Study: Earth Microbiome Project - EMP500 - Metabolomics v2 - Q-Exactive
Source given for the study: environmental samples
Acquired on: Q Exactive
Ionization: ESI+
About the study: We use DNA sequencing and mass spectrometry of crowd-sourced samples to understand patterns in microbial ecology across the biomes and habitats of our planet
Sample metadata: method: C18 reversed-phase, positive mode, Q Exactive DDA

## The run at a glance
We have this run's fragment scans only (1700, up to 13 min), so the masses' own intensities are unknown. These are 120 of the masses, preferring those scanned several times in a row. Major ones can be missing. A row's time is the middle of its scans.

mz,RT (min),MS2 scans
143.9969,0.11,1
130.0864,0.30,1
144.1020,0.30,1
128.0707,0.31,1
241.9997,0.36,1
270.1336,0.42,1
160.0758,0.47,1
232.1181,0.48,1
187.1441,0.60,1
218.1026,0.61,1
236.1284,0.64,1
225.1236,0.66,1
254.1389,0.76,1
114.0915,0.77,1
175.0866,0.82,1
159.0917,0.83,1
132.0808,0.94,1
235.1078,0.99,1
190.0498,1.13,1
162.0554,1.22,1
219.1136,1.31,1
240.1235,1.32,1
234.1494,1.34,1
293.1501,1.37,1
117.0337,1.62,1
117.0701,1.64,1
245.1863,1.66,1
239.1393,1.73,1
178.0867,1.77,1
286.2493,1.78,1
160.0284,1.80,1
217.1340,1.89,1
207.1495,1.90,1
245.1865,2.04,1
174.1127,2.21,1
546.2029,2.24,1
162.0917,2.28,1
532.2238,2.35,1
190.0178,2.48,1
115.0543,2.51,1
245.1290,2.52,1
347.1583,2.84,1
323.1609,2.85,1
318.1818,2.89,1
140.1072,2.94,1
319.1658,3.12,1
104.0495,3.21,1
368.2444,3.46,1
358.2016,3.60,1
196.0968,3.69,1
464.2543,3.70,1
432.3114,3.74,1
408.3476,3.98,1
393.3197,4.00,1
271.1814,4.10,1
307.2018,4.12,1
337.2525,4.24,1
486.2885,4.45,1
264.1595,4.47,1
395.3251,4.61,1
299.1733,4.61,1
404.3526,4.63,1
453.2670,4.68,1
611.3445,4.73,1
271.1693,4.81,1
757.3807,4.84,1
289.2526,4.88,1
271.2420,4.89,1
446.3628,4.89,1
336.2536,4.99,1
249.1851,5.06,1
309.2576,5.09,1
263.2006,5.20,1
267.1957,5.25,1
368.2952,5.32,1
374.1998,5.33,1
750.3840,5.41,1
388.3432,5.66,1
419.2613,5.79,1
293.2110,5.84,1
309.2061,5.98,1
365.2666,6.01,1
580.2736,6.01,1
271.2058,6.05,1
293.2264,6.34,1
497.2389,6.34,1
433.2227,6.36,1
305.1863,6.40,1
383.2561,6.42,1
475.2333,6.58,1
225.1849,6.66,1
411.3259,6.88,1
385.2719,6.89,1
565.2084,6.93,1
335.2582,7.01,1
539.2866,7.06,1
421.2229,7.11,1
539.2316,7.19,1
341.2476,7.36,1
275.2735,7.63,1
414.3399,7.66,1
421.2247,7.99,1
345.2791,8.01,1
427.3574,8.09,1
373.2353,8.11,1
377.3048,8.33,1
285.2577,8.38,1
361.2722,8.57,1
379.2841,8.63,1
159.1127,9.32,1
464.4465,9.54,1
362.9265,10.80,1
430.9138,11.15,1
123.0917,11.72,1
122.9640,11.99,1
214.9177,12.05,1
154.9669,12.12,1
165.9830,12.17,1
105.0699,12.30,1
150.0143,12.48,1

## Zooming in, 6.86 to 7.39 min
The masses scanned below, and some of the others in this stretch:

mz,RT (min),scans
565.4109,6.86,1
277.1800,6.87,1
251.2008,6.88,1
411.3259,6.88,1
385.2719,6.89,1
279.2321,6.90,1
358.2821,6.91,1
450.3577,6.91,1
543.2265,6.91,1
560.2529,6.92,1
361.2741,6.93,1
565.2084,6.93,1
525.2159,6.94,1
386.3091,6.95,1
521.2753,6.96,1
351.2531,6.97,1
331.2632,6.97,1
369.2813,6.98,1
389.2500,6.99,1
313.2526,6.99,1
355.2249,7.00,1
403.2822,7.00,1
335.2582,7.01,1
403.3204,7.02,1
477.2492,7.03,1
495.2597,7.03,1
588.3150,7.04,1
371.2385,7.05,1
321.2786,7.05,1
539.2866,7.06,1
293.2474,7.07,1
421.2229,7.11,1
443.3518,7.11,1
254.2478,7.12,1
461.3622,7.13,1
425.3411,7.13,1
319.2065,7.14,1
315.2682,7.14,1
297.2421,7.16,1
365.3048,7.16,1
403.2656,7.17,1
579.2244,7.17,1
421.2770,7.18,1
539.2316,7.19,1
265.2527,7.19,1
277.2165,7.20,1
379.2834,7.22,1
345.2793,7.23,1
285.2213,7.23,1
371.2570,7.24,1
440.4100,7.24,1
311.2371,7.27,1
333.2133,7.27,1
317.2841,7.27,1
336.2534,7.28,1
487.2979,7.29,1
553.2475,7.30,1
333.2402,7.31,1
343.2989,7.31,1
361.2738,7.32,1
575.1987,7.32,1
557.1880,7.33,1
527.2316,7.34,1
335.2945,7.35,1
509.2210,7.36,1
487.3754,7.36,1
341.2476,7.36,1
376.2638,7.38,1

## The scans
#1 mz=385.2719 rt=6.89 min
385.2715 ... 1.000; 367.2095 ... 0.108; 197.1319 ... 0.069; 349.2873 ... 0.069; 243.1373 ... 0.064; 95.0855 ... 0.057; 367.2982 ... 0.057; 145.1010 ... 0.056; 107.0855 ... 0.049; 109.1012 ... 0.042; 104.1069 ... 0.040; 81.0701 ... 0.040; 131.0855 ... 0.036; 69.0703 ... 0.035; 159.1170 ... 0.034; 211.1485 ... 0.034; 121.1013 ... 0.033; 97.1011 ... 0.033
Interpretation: Tentative composition C23H38NaO3+. Another ion of the same compound would help confirm this. (p = 0.68).
Peak assignments:
  69.0703 C5H9+
  81.0701 C6H9+
  95.0855 C7H11+
  97.1011 C7H13+
  107.0855 C8H11+
  109.1012 C8H13+
  131.0855 C10H11+
  145.1010 C11H13+
  159.1170 C12H15+
  197.1319 C15H17+
  211.1485 C16H19+
  385.2715 C23H38NaO3+ (precursor)

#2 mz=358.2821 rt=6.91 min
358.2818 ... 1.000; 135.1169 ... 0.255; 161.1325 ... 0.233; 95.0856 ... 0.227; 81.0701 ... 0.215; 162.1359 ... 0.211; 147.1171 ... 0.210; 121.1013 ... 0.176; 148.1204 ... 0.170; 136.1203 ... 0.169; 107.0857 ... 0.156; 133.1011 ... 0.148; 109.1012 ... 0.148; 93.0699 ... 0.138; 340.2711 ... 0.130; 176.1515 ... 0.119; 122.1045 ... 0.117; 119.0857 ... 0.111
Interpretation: The ion is C24H37O2+. The selected precursor is its M+1 isotope peak. (p = 0.97)

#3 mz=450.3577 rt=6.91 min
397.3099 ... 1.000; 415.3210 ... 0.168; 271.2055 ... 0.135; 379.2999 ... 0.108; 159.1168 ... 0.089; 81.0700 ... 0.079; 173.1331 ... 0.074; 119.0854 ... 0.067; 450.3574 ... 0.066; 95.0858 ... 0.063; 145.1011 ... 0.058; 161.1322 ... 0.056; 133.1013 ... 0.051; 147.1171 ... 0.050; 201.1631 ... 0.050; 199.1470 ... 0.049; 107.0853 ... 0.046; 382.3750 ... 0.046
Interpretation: Ion C27H48NO4+, likely [M+NH4]+ of C27H44O4; structure open. (p = 0.82). Class: Steroids and steroid derivatives.
Candidates for C27H44O4 [M+NH4]+, with the chance of each:
  3beta,7alpha-Dihydroxy-5-cholestenoate, CC(CCCC(C)C1CCC2C3C(O)C=C4CC(O)CCC4(C)C3CCC12C)C(=O)O, p=17%
  CC(CCCC(C)C1CCC2C3=CCC4CC(O)CCC4(C)C3CC(O)C21C)C(=O)O (in silico), p=3%
  other, p=80%
Peak assignments:
  81.0700 C6H9+
  95.0858 C7H11+
  107.0853 C8H11+
  119.0854 C9H11+
  133.1013 C10H13+
  145.1011 C11H13+
  147.1171 C11H15+
  159.1168 C12H15+
  161.1322 C12H17+
  173.1331 C13H17+
  201.1631 C15H21+
  379.2999 C27H39O+
  397.3099 C27H41O2+ loss of 2 H2O + NH3
  415.3210 C27H43O3+ loss of H2O + NH3
  450.3574 C27H48NO4+ (precursor)

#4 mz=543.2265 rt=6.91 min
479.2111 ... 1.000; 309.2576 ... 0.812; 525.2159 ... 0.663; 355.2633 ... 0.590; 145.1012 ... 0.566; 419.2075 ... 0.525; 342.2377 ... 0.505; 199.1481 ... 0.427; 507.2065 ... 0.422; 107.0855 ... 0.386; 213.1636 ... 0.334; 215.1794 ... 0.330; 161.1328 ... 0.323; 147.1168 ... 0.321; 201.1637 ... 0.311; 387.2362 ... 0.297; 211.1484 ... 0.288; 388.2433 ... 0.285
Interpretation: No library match. Candidate ion formulas, none certain: C26H39O10S+ 0.17. Mass differences fit H2O to 525.2159, 2 H2O to 507.2065, CH2O2 + H2O to 479.2111. By mass alone: 161.1328 C12H17+, 147.1168 C11H15+, 145.1012 C11H13+, 107.0855 C8H11+.

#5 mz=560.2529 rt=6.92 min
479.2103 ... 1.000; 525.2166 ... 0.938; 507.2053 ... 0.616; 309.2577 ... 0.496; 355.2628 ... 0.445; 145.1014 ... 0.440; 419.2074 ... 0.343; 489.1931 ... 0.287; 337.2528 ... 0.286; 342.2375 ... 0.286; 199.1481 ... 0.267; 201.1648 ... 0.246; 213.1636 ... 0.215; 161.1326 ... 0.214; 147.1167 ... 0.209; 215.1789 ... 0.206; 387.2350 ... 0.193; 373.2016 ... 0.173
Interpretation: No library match. Candidate ion formulas, none certain: C26H42NO10S+ 0.38. Mass differences fit H2O + NH3 to 525.2166. By mass alone: 161.1326 C12H17+, 147.1167 C11H15+, 145.1014 C11H13+.

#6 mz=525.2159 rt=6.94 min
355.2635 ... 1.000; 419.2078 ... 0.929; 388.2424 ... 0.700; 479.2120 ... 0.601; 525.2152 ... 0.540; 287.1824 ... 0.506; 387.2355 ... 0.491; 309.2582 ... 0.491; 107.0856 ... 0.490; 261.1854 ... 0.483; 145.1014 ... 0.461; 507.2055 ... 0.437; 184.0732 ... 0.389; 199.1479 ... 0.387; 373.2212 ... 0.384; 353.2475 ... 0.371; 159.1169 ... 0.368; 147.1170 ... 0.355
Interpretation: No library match. Formula: undetermined. Mass differences fit H2O to 507.2055. By mass alone: 159.1169 C12H15+, 147.1170 C11H15+, 145.1014 C11H13+, 107.0856 C8H11+.

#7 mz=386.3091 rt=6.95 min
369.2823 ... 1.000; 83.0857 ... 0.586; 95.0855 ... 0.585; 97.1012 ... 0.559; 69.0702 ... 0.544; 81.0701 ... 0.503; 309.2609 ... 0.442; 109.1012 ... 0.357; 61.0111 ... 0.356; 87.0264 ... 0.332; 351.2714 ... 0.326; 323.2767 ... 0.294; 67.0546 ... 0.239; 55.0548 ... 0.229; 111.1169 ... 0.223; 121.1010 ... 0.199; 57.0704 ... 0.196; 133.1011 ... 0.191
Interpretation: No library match. Candidate ion formulas, none certain: C22H44NO2S+ 0.79. Top candidate: [M+H]+ of C22H43NO2S. If C22H44NO2S+: fragment formulas: 369.2823 C22H41O2S+, 351.2714 C22H39OS+, 323.2767 C21H39S+, 309.2609 C20H37S+, 133.1011 C10H13+, 111.1169 C8H15+, 109.1012 C8H13+, 97.1012 C7H13+, 95.0855 C7H11+, 87.0264 C4H7S+, 83.0857 C6H11+, 81.0701 C6H9+, 69.0702 C5H9+, 67.0546 C5H7+, 61.0111 C2H5S+, 57.0704 C4H9+, 55.0548 C4H7+. Mass differences fit NH3 to 369.2823, H2O + NH3 to 351.2714.

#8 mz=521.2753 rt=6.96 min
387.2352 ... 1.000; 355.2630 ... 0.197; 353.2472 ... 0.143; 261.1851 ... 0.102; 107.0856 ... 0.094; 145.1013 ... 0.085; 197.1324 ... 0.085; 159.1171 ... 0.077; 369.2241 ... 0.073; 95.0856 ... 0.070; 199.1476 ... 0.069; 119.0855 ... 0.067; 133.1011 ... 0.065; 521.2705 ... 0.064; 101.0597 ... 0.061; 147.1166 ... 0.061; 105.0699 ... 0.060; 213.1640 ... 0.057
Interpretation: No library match. Candidate ion formulas, none certain: C29H45O4S2+ 0.13. By mass alone: 159.1171 C12H15+, 147.1166 C11H15+, 145.1013 C11H13+, 133.1011 C10H13+, 119.0855 C9H11+, 107.0856 C8H11+, 105.0699 C8H9+, 101.0597 C5H9O2+, 95.0856 C7H11+.

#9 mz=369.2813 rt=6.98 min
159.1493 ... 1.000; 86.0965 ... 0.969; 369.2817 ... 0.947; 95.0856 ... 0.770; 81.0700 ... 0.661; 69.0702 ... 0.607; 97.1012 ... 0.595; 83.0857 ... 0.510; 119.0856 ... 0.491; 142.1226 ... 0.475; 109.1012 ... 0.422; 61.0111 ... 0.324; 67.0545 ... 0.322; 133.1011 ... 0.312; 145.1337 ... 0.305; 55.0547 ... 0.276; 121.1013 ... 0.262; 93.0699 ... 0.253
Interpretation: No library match. Formula: undetermined. By mass alone: 159.1493 C8H19N2O+, 145.1337 C7H17N2O+, 142.1226 C8H16NO+, 133.1011 C10H13+, 119.0856 C9H11+, 109.1012 C8H13+, 97.1012 C7H13+, 95.0856 C7H11+, 93.0699 C7H9+, 86.0965 C5H12N+, 83.0857 C6H11+, 81.0700 C6H9+, 69.0702 C5H9+, 67.0545 C5H7+, 55.0547 C4H7+. Possible markers: 86.0965 (leucine or isoleucine immonium).

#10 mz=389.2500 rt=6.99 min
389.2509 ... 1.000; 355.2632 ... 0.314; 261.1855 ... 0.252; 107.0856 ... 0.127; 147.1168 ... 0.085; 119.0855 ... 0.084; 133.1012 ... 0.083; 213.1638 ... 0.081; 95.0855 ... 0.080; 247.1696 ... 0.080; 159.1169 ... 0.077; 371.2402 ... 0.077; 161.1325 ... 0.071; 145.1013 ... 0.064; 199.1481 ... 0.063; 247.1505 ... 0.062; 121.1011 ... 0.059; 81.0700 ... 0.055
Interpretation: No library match. Candidate ion formulas, none certain: C24H37O2S+ 0.26. Mass differences fit H2O to 371.2402, H2S to 355.2632. By mass alone: 161.1325 C12H17+, 159.1169 C12H15+, 147.1168 C11H15+, 145.1013 C11H13+, 133.1012 C10H13+, 119.0855 C9H11+, 107.0856 C8H11+, 95.0855 C7H11+, 81.0700 C6H9+.

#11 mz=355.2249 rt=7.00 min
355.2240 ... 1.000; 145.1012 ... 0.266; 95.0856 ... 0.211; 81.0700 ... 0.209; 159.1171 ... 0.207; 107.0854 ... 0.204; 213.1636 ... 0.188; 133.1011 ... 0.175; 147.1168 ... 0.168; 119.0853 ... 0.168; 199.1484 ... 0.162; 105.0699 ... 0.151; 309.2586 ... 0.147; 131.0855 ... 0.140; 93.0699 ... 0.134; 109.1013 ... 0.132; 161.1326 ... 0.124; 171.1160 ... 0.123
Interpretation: Ion C21H32NaO3+, likely [M+Na]+ of C21H32O3; structure open. (p = 0.76).
Candidates for C21H32O3 [M+Na]+, with the chance of each:
  17alpha-hydroxypregnenolone, CC(=O)C1(O)CCC2C3CC=C4CC(O)CCC4(C)C3CCC21C, p=9%
  Dihydrotestosterone acetate, CC(=O)OC1CCC2C3CCC4CC(=O)CCC4(C)C3CCC12C, p=5%
  other, p=86%
Peak assignments:
  81.0700 C6H9+
  93.0699 C7H9+
  95.0856 C7H11+
  105.0699 C8H9+
  107.0854 C8H11+
  109.1013 C8H13+
  119.0853 C9H11+
  131.0855 C10H11+
  133.1011 C10H13+
  145.1012 C11H13+
  147.1168 C11H15+
  159.1171 C12H15+
  161.1326 C12H17+
  171.1160 C13H15+
  199.1484 C15H19+
  213.1636 C16H21+
  355.2240 C21H32NaO3+ (precursor)

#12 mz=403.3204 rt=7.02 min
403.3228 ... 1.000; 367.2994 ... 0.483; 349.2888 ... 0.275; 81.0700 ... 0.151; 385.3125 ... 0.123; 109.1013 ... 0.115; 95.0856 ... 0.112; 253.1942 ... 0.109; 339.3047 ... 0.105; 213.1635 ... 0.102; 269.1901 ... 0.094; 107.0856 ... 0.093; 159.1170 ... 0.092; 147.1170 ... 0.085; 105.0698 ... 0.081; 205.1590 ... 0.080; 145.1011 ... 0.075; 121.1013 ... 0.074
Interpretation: Level 3: related to the [M+H]+ ion of cholestan-6-oxo-3,5-diol (LMST01010126), CC(C)CCCC(C)C1CCC2C3CC(=O)C4(O)CC(O)CCC4(C)C3CCC12C, with -CH4 (-16.0313 Da). Ion C26H43O3+, neutral C26H42O3. The scaffold is a hypothesis.
Peak assignments:
  81.0700 C6H9+
  95.0856 C7H11+
  105.0698 C8H9+
  107.0856 C8H11+
  109.1013 C8H13+
  145.1011 C11H13+
  147.1170 C11H15+
  159.1170 C12H15+
  339.3047 C25H39+ loss of CH2O2 + H2O
  349.2888 C26H37+ loss of 3 H2O
  367.2994 C26H39O+ loss of 2 H2O
  403.3228 C26H43O3+ (precursor)

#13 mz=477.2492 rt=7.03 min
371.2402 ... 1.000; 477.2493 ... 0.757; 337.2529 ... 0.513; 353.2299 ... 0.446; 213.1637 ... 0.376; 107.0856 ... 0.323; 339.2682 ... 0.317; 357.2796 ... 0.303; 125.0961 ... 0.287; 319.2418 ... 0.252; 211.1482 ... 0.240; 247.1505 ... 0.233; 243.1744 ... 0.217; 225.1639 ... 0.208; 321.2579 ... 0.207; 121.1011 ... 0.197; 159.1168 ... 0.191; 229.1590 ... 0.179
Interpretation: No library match. Formula: undetermined. By mass alone: 159.1168 C12H15+, 125.0961 C8H13O+, 107.0856 C8H11+.

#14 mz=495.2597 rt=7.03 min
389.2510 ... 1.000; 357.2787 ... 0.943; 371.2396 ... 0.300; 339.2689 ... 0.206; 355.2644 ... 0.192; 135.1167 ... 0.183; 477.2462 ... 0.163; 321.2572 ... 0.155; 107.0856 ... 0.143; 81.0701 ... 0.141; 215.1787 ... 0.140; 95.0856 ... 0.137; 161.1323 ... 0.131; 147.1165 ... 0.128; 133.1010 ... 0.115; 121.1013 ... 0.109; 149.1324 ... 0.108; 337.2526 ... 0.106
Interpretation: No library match. Candidate ion formulas, none certain: C27H43O4S2+ 0.10. By mass alone: 161.1323 C12H17+, 149.1324 C11H17+, 147.1165 C11H15+, 135.1167 C10H15+, 133.1010 C10H13+, 107.0856 C8H11+, 95.0856 C7H11+, 81.0701 C6H9+.

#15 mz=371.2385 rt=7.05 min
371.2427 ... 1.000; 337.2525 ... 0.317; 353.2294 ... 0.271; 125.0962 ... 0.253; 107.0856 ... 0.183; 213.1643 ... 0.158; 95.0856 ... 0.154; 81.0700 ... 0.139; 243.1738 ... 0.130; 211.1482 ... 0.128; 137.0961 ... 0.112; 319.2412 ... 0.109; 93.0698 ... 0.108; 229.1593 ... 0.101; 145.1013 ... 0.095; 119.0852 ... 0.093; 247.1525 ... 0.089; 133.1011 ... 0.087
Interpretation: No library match. Formula: undetermined. By mass alone: 145.1013 C11H13+, 137.0961 C9H13O+, 133.1011 C10H13+, 125.0962 C8H13O+, 119.0852 C9H11+, 107.0856 C8H11+, 95.0856 C7H11+, 93.0698 C7H9+, 81.0700 C6H9+.

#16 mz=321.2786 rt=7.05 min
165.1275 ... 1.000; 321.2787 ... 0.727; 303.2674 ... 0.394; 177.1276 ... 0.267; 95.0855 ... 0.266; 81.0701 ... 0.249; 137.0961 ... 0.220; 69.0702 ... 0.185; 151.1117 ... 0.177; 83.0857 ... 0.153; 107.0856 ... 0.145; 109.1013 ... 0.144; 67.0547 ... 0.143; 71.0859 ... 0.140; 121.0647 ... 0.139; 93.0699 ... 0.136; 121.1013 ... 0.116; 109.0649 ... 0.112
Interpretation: The ion is C21H37O2+. (p = 0.99).
Peak assignments:
  67.0547 C5H7+
  69.0702 C5H9+
  71.0859 C5H11+
  81.0701 C6H9+
  83.0857 C6H11+
  93.0699 C7H9+
  95.0855 C7H11+
  107.0856 C8H11+
  109.0649 C7H9O+
  109.1013 C8H13+
  121.0647 C8H9O+
  137.0961 C9H13O+
  151.1117 C10H15O+
  165.1275 C11H17O+
  177.1276 C12H17O+
  303.2674 C21H35O+ loss of H2O
  321.2787 C21H37O2+ (precursor)

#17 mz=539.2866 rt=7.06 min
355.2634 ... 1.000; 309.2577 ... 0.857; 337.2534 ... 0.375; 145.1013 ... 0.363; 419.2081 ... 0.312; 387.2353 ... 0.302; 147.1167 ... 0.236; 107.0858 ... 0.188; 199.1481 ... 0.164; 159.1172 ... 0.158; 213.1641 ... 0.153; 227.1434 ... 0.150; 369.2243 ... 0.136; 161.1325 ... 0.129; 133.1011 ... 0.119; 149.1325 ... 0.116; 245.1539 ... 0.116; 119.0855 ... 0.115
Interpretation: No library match. Candidate ion formulas, none certain: C29H39N4O6+ 0.40. By mass alone: 161.1325 C12H17+, 159.1172 C12H15+, 149.1325 C11H17+, 147.1167 C11H15+, 145.1013 C11H13+, 133.1011 C10H13+, 119.0855 C9H11+, 107.0858 C8H11+.

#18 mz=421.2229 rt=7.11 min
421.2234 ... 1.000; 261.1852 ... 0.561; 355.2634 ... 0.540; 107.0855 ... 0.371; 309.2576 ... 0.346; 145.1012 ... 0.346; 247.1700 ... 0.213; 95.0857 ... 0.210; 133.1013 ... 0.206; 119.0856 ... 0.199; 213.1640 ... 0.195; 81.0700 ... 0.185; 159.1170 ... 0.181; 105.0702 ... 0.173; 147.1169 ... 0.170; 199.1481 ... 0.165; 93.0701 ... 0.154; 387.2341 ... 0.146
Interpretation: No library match. Candidate ion formulas, none certain: C24H37O2S2+ 0.16. Mass differences fit H2S to 387.2341. By mass alone: 159.1170 C12H15+, 147.1169 C11H15+, 145.1012 C11H13+, 133.1013 C10H13+, 119.0856 C9H11+, 107.0855 C8H11+, 105.0702 C8H9+, 95.0857 C7H11+, 93.0701 C7H9+, 81.0700 C6H9+.

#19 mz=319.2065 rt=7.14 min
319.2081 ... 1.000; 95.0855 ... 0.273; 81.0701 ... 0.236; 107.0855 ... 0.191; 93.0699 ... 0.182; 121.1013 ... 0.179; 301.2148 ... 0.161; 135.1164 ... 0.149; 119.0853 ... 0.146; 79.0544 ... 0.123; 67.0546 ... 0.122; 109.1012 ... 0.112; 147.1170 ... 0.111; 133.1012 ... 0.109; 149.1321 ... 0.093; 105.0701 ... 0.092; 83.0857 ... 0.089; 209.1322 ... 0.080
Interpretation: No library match. Candidate ion formulas, none certain: C23H27O+ 0.55. If C23H27O+: fragment formulas: 209.1322 C16H17+, 149.1321 C11H17+, 147.1170 C11H15+, 135.1164 C10H15+, 133.1012 C10H13+, 119.0853 C9H11+, 109.1012 C8H13+, 107.0855 C8H11+, 105.0701 C8H9+, 95.0855 C7H11+, 93.0699 C7H9+, 83.0857 C6H11+, 81.0701 C6H9+, 79.0544 C6H7+, 67.0546 C5H7+.

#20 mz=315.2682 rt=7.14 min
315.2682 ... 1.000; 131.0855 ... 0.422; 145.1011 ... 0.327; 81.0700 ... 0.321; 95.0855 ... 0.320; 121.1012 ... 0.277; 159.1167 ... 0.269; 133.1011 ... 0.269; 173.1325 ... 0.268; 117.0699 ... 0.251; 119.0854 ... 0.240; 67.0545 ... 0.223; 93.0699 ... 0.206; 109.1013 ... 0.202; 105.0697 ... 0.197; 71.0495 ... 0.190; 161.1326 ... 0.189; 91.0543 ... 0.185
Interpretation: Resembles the [M+H]+ spectrum of 2-Androstenone (CC12CCC3C(CCC4CC=CCC43C)C1CCC2=O, m/z 273.2213); the precursor differs by +C3H6. Formula C22H34O, [M+H]+. The link is tentative.
Peak assignments:
  67.0545 C5H7+
  71.0495 C4H7O+
  81.0700 C6H9+
  91.0543 C7H7+
  93.0699 C7H9+
  95.0855 C7H11+
  105.0697 C8H9+
  109.1013 C8H13+
  117.0699 C9H9+
  119.0854 C9H11+
  131.0855 C10H11+
  133.1011 C10H13+
  145.1011 C11H13+
  159.1167 C12H15+
  161.1326 C12H17+
  173.1325 C13H17+
  315.2682 C22H35O+ (precursor)

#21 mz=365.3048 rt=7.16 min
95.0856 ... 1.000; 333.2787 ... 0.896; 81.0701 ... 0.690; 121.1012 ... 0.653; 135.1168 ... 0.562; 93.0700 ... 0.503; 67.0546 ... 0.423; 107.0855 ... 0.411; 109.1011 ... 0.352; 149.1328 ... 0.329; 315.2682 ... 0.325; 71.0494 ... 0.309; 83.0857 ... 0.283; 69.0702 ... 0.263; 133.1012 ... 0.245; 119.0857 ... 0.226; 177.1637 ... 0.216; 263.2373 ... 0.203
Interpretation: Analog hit: FA 18:1;O methyl ester | [M+H-H2O]+ | delta +70.0419 | +C4H6O. Ion formula C23H41O3+. Treat the relationship as a lead only.
Peak assignments:
  67.0546 C5H7+
  69.0702 C5H9+
  81.0701 C6H9+
  83.0857 C6H11+
  93.0700 C7H9+
  95.0856 C7H11+
  107.0855 C8H11+
  109.1011 C8H13+
  119.0857 C9H11+
  133.1012 C10H13+
  135.1168 C10H15+
  149.1328 C11H17+
  263.2373 C18H31O+
  315.2682 C22H35O+
  333.2787 C22H37O2+ loss of CH4O

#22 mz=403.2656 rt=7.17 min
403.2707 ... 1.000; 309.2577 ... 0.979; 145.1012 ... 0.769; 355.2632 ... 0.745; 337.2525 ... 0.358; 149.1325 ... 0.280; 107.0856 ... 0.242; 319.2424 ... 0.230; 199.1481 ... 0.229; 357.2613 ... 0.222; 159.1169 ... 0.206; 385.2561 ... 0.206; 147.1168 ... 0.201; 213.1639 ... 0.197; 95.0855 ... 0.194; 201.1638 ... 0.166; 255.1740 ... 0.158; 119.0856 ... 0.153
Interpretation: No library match. Candidate ion formulas, none certain: C25H39O2S+ 0.79. If C25H39O2S+: peaks explained: 385.2561 C25H37OS+, 357.2613 C24H37S+, 355.2632 C24H35O2+, 337.2525 C24H33O+, 319.2424 C24H31+, 309.2577 C23H33+, 255.1740 C18H23O+, 213.1639 C16H21+, 201.1638 C15H21+, 199.1481 C15H19+, 159.1169 C12H15+, 149.1325 C11H17+, 147.1168 C11H15+, 145.1012 C11H13+, 119.0856 C9H11+, 107.0856 C8H11+, 95.0855 C7H11+. Mass differences fit H2O to 385.2561, CH2O2 to 357.2613, CH4S to 355.2632.

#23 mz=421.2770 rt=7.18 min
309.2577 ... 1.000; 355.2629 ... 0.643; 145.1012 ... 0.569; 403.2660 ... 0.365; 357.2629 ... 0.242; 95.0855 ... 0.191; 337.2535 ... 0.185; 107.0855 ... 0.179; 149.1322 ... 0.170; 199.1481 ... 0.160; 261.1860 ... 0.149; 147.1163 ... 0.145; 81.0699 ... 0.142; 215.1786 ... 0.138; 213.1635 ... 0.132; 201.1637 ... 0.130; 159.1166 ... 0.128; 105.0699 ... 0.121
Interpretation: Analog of methyl (3alpha)-3-hydroxy-12-oxocholan-24-oate (COC(=O)CCC(C)C1CCC2C3CCC4CC(O)CCC4(C)C3CC(=O)C12C); mass difference +15.9772, +S -O. Formula C25H40O3S, [M+H]+. Treat the relationship as a lead only.
Peak assignments:
  81.0699 C6H9+
  95.0855 C7H11+
  105.0699 C8H9+
  107.0855 C8H11+
  145.1012 C11H13+
  147.1163 C11H15+
  149.1322 C11H17+
  159.1166 C12H15+
  199.1481 C15H19+
  201.1637 C15H21+
  213.1635 C16H21+
  215.1786 C16H23+
  309.2577 C23H33+
  337.2535 C24H33O+
  355.2629 C24H35O2+
  403.2660 C25H39O2S+ loss of H2O

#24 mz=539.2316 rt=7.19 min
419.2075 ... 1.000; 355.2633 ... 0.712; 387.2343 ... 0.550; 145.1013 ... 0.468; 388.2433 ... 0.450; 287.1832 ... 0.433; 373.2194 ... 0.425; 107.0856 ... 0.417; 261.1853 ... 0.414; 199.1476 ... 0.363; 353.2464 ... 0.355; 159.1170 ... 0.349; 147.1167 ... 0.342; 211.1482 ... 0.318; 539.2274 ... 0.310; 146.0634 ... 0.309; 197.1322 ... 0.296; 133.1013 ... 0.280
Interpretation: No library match. Candidate ion formulas, none certain: C27H39O9S+ 0.40. By mass alone: 159.1170 C12H15+, 147.1167 C11H15+, 145.1013 C11H13+, 133.1013 C10H13+, 107.0856 C8H11+.

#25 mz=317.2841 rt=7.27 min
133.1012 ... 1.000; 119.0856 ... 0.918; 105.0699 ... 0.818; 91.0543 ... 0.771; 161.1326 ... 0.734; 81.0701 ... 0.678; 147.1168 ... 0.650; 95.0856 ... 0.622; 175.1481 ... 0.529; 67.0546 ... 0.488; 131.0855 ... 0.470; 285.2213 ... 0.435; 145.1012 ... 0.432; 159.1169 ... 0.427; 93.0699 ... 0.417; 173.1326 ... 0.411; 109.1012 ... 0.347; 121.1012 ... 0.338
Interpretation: The ion is C22H37O+. (p = 1.00).
Peak assignments:
  67.0546 C5H7+
  81.0701 C6H9+
  91.0543 C7H7+
  93.0699 C7H9+
  95.0856 C7H11+
  105.0699 C8H9+
  109.1012 C8H13+
  119.0856 C9H11+
  131.0855 C10H11+
  133.1012 C10H13+
  145.1012 C11H13+
  147.1168 C11H15+
  159.1169 C12H15+
  161.1326 C12H17+
  173.1326 C13H17+
  175.1481 C13H19+

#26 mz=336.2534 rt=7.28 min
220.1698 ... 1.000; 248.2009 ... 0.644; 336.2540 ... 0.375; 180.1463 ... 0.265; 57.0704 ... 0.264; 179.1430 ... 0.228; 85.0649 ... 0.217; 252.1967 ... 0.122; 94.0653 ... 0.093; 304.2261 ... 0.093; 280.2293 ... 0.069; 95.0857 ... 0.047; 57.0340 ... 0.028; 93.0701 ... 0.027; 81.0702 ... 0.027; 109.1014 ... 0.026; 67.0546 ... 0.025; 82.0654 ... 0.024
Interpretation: Ion C20H34NO3+, likely [M+H]+ of C20H33NO3; structure open. (p = 0.82).
Peak assignments:
  57.0704 C4H9+
  85.0649 C5H9O+
  94.0653 C6H8N+
  95.0857 C7H11+
  179.1430 C12H19O+
  220.1698 C14H22NO+
  248.2009 C16H26NO+ loss of C4H8O2
  252.1967 C15H26NO2+ loss of C5H8O
  336.2540 C20H34NO3+ (precursor)

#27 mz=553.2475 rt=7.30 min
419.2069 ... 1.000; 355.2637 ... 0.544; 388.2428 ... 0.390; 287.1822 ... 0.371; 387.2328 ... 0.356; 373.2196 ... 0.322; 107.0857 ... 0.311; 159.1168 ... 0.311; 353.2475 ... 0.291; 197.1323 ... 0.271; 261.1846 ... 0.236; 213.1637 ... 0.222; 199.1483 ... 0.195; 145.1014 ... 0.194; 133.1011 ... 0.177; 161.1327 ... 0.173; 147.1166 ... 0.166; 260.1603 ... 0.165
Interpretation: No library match. Formula: undetermined. By mass alone: 161.1327 C12H17+, 159.1168 C12H15+, 147.1166 C11H15+, 145.1014 C11H13+, 133.1011 C10H13+, 107.0857 C8H11+.

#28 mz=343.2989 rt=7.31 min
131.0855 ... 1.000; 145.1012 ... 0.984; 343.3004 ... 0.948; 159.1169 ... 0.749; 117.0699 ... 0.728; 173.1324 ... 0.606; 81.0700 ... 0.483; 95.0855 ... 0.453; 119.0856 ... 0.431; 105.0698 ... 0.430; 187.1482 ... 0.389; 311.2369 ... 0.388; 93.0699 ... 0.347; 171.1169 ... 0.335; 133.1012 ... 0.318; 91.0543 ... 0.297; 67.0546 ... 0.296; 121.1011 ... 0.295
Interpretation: The ion is C24H39O+. (p = 0.94).
Peak assignments:
  67.0546 C5H7+
  81.0700 C6H9+
  91.0543 C7H7+
  93.0699 C7H9+
  95.0855 C7H11+
  105.0698 C8H9+
  117.0699 C9H9+
  119.0856 C9H11+
  131.0855 C10H11+
  133.1012 C10H13+
  145.1012 C11H13+
  159.1169 C12H15+
  171.1169 C13H15+
  173.1324 C13H17+
  187.1482 C14H19+
  343.3004 C24H39O+ (precursor)

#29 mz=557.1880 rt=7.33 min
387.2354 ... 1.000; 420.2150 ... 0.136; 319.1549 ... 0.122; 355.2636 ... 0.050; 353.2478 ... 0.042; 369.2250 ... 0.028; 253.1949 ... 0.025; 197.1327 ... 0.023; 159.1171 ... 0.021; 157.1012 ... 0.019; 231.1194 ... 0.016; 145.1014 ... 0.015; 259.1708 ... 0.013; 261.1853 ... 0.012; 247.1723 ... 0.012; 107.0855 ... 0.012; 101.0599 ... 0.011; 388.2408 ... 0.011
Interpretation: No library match. Candidate ion formulas, none certain: C26H37O9S2+ 0.58. Top candidate: [M+H]+ of C26H36O9S2. If C26H37O9S2+: peaks explained: 387.2354 C24H35O2S+, 355.2636 C24H35O2+, 353.2478 C24H33O2+.

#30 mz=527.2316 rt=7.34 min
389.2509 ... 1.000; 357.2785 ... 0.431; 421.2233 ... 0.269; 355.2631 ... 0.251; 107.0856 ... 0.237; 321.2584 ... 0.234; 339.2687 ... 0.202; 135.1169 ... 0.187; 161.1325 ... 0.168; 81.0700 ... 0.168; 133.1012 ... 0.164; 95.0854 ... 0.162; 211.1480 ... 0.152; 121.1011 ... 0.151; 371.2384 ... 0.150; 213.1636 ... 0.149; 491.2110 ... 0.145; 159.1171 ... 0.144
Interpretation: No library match. Candidate ion formulas, none certain: C26H39O9S+ 0.35. Mass differences fit 2 H2O to 491.2110. By mass alone: 161.1325 C12H17+, 159.1171 C12H15+, 135.1169 C10H15+, 133.1012 C10H13+, 107.0856 C8H11+, 95.0854 C7H11+, 81.0700 C6H9+.

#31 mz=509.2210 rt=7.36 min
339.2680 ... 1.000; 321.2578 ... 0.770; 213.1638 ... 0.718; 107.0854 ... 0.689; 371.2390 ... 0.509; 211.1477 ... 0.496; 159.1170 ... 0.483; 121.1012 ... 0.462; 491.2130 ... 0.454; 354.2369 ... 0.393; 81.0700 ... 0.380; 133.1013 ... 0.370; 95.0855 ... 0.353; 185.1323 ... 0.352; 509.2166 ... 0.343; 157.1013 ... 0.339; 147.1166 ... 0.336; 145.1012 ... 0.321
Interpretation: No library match. Candidate ion formulas, none certain: C26H37O8S+ 0.85. If C26H37O8S+: peaks explained: 339.2680 C24H35O+, 321.2578 C24H33+, 213.1638 C16H21+, 211.1477 C16H19+, 185.1323 C14H17+, 159.1170 C12H15+, 157.1013 C12H13+, 147.1166 C11H15+, 145.1012 C11H13+, 133.1013 C10H13+, 107.0854 C8H11+, 95.0855 C7H11+, 81.0700 C6H9+.

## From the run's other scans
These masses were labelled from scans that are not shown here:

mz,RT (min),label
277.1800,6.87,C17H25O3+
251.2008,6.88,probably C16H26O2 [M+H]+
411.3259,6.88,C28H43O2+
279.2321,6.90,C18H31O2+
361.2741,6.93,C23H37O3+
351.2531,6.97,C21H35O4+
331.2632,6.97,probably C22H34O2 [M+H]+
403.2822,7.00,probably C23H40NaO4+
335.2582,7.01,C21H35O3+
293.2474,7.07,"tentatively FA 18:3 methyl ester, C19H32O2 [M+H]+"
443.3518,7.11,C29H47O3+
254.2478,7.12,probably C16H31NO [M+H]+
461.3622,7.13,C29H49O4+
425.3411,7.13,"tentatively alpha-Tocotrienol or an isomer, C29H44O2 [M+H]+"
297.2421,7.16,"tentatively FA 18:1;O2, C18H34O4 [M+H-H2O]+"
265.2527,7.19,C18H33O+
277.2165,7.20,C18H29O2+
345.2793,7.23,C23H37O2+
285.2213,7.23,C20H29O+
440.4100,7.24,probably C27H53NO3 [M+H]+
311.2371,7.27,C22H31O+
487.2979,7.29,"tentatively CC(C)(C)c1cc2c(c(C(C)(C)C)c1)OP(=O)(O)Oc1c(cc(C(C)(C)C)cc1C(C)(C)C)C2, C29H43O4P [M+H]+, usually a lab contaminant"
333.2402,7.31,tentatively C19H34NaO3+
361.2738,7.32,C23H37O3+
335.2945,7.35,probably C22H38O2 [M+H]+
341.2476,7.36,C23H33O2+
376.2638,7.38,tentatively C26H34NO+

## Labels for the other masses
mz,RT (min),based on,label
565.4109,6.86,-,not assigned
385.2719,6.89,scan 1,tentatively C23H38NaO3+
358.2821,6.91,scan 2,perhaps an isotope peak of C24H37O2+
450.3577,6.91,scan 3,probably C27H44O4 [M+NH4]+
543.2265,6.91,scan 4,not assigned
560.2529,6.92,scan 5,not assigned
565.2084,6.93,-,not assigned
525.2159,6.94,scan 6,not assigned
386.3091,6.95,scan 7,not assigned
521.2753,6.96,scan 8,not assigned
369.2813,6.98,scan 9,not assigned
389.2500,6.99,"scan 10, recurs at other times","not assigned (perhaps background, or a peak's tail)"
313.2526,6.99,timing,probably [M+H-H2O]+ of the molecule that gives 331.2632 (C22H34O2)
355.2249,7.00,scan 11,probably C21H32O3 [M+Na]+
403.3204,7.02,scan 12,probably C26H42O3 [M+H]+
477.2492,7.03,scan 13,not assigned
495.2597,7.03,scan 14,not assigned
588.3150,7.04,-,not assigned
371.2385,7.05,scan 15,not assigned
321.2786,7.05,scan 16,C21H37O2+
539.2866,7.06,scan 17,not assigned
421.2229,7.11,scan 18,not assigned
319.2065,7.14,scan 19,not assigned
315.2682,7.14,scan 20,probably C22H34O [M+H]+
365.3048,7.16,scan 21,C23H41O3+
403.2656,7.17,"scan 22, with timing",probably [M+H-H2O]+ of the molecule that gives 421.2770 (C25H40O3S)
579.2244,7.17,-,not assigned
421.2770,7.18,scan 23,probably C25H40O3S [M+H]+
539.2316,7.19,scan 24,not assigned
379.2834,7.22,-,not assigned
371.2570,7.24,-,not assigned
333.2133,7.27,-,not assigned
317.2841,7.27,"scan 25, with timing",probably [M+H-H2O]+ of the molecule that gives 335.2945 (C22H38O2)
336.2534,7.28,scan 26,probably C20H33NO3 [M+H]+
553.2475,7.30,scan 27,not assigned
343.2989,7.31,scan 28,C24H39O+
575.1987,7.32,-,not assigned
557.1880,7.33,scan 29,not assigned
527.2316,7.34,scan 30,not assigned
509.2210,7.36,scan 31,not assigned
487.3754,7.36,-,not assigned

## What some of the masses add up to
- At 6.97 min, 2 masses probably come from one molecule, C22H34O2: 331.2632 [M+H]+ and 313.2526 [M+H-H2O]+.
- At 7.18 min, 2 masses probably come from one molecule, C25H40O3S: 421.2770 [M+H]+ and 403.2656 [M+H-H2O]+.
- At 7.35 min, 2 masses probably come from one molecule, C22H38O2: 335.2945 [M+H]+ and 317.2841 [M+H-H2O]+.